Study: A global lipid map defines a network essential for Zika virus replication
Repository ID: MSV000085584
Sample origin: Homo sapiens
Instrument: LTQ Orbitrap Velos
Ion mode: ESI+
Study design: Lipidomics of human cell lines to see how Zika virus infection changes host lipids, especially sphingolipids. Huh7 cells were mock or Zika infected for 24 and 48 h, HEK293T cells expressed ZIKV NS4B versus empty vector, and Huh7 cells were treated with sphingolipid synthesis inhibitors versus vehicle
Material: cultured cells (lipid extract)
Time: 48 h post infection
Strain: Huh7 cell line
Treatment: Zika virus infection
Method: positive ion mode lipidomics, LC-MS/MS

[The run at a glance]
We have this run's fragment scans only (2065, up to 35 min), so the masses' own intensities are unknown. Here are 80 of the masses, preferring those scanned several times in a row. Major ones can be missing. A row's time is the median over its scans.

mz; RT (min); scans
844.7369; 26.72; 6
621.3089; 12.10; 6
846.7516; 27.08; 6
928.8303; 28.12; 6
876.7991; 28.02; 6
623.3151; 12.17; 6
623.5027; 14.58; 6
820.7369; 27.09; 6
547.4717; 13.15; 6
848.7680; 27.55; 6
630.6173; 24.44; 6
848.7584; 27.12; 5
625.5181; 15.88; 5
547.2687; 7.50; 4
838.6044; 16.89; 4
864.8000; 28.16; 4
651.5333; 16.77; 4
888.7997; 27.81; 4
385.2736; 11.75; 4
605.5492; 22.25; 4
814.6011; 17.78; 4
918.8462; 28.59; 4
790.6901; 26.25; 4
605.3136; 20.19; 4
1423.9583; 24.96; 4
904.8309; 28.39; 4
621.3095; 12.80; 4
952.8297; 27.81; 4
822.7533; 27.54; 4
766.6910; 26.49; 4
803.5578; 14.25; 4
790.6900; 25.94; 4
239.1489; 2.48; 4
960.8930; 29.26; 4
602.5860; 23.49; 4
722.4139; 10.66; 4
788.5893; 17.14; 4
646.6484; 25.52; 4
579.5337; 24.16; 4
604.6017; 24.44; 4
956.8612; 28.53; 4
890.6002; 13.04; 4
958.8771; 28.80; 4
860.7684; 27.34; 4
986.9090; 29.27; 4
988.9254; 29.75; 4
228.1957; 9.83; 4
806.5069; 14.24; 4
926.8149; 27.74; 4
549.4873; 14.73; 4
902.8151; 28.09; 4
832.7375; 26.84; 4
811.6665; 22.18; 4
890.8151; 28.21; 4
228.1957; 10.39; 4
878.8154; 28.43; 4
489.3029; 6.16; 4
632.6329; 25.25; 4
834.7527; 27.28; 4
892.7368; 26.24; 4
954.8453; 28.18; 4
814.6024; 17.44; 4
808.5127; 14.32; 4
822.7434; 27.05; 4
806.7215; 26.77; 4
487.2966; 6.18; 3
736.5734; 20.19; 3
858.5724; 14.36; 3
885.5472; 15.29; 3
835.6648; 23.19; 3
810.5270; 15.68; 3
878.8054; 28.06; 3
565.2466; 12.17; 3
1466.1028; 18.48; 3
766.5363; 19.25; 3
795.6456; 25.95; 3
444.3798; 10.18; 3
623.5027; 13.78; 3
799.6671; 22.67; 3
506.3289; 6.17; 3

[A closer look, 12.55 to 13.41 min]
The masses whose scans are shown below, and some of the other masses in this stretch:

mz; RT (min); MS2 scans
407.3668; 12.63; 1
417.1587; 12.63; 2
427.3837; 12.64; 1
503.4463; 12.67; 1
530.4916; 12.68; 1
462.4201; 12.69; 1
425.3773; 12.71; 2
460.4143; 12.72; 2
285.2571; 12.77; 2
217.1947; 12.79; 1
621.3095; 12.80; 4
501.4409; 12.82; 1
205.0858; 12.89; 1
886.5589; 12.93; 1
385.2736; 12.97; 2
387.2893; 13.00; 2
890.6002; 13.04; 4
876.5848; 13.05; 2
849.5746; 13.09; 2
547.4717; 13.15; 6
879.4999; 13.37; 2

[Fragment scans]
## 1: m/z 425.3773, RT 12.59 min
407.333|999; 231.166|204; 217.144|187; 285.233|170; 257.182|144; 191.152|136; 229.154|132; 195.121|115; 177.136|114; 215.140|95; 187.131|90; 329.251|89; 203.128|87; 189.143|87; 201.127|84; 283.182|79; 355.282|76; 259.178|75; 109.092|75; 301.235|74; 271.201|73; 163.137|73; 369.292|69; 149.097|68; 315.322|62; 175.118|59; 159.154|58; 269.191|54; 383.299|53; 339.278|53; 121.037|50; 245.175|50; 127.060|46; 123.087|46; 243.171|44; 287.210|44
Tentative composition C30H49O+. A better scan would help confirm this. Some main peaks are unassigned, so the spectrum may be mixed.

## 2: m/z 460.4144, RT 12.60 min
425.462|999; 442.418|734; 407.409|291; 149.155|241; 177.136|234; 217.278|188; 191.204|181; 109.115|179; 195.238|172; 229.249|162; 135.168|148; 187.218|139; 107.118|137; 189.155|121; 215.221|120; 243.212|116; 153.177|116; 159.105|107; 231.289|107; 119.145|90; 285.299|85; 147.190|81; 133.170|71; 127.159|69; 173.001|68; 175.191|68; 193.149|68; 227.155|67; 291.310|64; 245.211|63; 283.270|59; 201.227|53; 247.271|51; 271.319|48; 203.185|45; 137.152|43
Tentative composition C30H54NO2+. Some main peaks are unassigned, so the spectrum may be mixed.

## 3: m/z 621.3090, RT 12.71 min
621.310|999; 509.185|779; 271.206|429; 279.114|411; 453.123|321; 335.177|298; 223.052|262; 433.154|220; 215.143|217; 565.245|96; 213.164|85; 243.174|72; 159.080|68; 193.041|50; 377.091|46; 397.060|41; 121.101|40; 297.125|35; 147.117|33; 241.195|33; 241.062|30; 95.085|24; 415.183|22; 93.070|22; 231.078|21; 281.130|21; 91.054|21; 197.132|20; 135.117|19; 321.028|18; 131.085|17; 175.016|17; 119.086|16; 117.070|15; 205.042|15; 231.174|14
Likely formula C33H50O7P2 ([M+H]+, ion C33H51O7P2+). Class: Benzene and substituted derivatives.
Peak formulas, by exact mass: 621.310 precursor; 509.185 C25H35O7P2+; 453.123 C21H27O7P2+; 433.154 C19H31O7P2+; 397.060 C17H19O7P2+; 377.091 C15H23O7P2+; 335.177 C19H28O3P+; 297.125 C15H22O4P+; 279.114 C15H20O3P+; 271.206 C19H27O+; 243.174 C17H23O+; 241.195 C18H25+; 223.052 C11H12O3P+; 215.143 C15H19O+; 213.164 C16H21+; 159.080 C11H11O+; 147.117 C11H15+; 121.101 C9H13+

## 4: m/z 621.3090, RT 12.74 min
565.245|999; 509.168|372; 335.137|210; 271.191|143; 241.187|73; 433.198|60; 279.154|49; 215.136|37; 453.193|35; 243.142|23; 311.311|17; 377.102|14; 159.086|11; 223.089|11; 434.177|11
Likely formula C33H50O7P2 ([M+H]+, ion C33H51O7P2+). Class: Benzene and substituted derivatives. A better scan would help confirm this.
Chance of each structure for C33H50O7P2 [M+H]+: 0.29 CC(C)(C)c1ccc(OP2OCC3(CO2)COP(=O)(Oc2ccc(C(C)(C)C)cc2C(C)(C)C)OC3)c(C(C)(C)C)c1; 0.03 CC(C)(C)c1ccc(OP2(=O)OCC3(CO2)COP(=O)(c2ccc(C(C)(C)C)cc2C(C)(C)C)OC3)c(C(C)(C)C)c1 (in silico); 0.68 none of these
Peak formulas, by exact mass: 565.245 C29H43O7P2+ loss of C4H8; 335.137 C11H29O7P2+; 271.191 C15H27O4+

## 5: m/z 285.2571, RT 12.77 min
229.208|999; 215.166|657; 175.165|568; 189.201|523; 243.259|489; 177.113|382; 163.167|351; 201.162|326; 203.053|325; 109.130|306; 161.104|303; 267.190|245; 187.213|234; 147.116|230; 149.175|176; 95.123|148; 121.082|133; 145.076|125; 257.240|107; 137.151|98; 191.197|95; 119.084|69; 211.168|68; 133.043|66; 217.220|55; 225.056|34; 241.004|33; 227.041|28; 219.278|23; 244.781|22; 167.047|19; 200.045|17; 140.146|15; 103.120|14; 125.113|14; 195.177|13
The ion is C21H33+. A better scan would help confirm this. Some main peaks are unassigned, so the spectrum may be mixed.

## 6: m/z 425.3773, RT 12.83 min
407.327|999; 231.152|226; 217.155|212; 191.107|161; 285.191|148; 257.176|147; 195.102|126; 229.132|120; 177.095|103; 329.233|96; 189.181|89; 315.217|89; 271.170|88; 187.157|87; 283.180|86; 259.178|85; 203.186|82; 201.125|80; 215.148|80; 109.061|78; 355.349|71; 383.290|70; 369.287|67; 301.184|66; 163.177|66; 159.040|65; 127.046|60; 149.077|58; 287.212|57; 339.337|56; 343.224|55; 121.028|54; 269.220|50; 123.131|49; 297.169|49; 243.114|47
Tentative composition C30H49O+. A better scan would help confirm this. Some main peaks are unassigned, so the spectrum may be mixed.

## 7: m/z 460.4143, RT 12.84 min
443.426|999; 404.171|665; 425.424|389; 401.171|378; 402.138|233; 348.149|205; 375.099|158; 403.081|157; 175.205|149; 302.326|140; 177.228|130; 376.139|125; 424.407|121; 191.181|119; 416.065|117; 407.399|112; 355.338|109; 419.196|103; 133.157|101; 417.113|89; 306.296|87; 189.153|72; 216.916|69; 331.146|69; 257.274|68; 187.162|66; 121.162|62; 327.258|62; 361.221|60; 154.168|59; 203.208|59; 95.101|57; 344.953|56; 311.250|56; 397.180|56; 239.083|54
Tentative composition C30H54NO2+. Some main peaks are unassigned, so the spectrum may be mixed.

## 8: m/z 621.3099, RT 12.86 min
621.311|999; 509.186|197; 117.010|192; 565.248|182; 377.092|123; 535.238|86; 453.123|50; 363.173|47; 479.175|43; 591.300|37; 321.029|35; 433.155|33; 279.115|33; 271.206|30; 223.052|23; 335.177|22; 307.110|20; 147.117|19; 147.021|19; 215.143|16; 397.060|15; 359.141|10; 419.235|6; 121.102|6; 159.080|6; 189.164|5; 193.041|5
Likely formula C33H50O7P2 ([M+H]+, ion C33H51O7P2+). A better scan would help confirm this.
Chance of each structure for C33H50O7P2 [M+H]+: 0.29 CC(C)(C)c1ccc(OP2OCC3(CO2)COP(=O)(Oc2ccc(C(C)(C)C)cc2C(C)(C)C)OC3)c(C(C)(C)C)c1; 0.03 CC(C)(C)c1ccc(OP2(=O)OCC3(CO2)COP(=O)(c2ccc(C(C)(C)C)cc2C(C)(C)C)OC3)c(C(C)(C)C)c1 (in silico); 0.68 none of these
Peak formulas, by exact mass: 621.311 precursor; 591.300 C32H49O6P2+ loss of CH2O; 565.248 C29H43O7P2+ loss of C4H8; 535.238 C28H41O6P2+ loss of C5H10O; 509.186 C25H35O7P2+; 479.175 C24H33O6P2+; 453.123 C21H27O7P2+; 433.155 C19H31O7P2+; 397.060 C17H19O7P2+; 377.092 C15H23O7P2+; 363.173 C20H28O4P+; 359.141 C20H24O4P+; 335.177 C19H28O3P+; 321.029 C11H15O7P2+; 307.110 C16H20O4P+; 279.115 C15H20O3P+; 271.206 C19H27O+; 223.052 C11H12O3P+; 215.143 C15H19O+; 147.117 C11H15+; 147.021 C5H8O3P+

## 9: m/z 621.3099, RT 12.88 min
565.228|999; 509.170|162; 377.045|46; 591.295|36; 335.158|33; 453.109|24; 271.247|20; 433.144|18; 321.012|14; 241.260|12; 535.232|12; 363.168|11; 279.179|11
The ion is C33H51O7P2+. A better scan would help confirm this. Some main peaks are unassigned, so the spectrum may be mixed.

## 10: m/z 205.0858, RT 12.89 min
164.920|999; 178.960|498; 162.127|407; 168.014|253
Reads as inorganic or metal-containing ion. A better scan would help confirm this.

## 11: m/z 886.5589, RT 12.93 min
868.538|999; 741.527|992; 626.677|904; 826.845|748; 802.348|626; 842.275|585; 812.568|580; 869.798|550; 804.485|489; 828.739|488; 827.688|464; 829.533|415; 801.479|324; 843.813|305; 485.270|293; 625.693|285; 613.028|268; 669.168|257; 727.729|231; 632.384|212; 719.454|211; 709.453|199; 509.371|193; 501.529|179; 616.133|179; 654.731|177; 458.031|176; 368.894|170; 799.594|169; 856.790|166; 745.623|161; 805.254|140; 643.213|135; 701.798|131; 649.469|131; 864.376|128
Tentative composition C50H81NO10P+. This ion alone may not settle the call.

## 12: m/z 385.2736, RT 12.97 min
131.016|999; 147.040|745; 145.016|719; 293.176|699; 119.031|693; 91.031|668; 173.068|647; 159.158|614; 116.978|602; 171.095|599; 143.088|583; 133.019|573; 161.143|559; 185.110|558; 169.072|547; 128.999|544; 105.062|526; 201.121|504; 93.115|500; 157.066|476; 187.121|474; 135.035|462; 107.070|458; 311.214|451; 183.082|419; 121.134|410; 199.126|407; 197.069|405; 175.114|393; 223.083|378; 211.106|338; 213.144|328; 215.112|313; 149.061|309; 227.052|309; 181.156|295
The ion is C25H37O3+. A better scan would help confirm this. Some main peaks are unassigned, so the spectrum may be mixed.

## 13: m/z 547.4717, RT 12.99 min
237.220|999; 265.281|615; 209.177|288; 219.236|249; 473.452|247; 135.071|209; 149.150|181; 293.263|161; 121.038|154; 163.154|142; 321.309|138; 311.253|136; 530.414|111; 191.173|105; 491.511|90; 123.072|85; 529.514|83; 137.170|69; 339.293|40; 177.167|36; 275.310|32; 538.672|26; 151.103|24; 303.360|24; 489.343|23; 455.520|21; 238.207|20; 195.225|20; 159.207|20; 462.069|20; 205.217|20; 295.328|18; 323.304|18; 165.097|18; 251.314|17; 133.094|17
Tentative composition C35H63O4+.

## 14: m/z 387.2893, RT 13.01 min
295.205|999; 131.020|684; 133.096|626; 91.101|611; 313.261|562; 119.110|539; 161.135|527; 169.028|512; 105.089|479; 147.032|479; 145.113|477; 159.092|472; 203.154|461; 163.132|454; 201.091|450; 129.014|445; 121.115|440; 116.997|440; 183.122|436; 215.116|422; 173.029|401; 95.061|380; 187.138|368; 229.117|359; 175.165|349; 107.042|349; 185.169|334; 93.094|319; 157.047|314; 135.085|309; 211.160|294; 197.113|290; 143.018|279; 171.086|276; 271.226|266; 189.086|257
The ion is C25H39O3+. A better scan would help confirm this. Some main peaks are unassigned, so the spectrum may be mixed.

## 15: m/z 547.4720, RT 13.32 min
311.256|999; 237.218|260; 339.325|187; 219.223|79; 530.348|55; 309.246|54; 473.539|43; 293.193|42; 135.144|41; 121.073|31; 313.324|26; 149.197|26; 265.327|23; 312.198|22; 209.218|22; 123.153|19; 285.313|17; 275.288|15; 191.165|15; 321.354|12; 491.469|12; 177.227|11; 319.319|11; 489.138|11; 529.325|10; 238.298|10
Tentative composition C35H63O4+.

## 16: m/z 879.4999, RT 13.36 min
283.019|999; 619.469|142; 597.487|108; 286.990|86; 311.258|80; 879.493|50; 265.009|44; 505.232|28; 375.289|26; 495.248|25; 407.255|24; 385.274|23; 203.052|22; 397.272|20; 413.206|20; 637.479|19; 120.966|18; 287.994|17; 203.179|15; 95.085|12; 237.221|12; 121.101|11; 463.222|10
[M+Na]+ of PI 36:5, C45H77O13P.
Peak formulas, by exact mass: 879.493 precursor; 311.258 C19H35O3+; 283.019 C6H13NaO9P+; 265.009 C6H11NaO8P+

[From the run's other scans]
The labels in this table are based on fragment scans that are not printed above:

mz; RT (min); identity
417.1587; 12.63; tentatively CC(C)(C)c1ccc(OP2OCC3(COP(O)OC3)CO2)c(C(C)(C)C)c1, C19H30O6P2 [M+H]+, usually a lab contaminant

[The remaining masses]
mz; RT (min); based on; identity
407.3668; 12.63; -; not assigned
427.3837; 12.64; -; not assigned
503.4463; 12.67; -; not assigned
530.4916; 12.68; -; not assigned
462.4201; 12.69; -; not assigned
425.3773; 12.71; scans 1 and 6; tentatively C30H49O+ (the spectrum may be mixed)
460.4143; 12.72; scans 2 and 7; tentatively C30H54NO2+ (the spectrum may be mixed)
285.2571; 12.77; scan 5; probably C21H33+ (the spectrum may be mixed)
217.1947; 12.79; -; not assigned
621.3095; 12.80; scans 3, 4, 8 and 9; probably C33H50O7P2 [M+H]+
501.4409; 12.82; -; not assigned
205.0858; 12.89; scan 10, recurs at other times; probably an inorganic or metal-containing ion (perhaps background, or a peak's tail)
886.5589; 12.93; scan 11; tentatively C50H81NO10P+
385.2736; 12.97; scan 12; probably C25H37O3+ (the spectrum may be mixed)
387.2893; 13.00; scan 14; probably C25H39O3+ (the spectrum may be mixed)
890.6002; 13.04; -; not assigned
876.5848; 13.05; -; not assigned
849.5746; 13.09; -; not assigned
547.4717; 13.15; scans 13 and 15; tentatively C35H63O4+
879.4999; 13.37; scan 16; PI 36:5, C45H77O13P [M+Na]+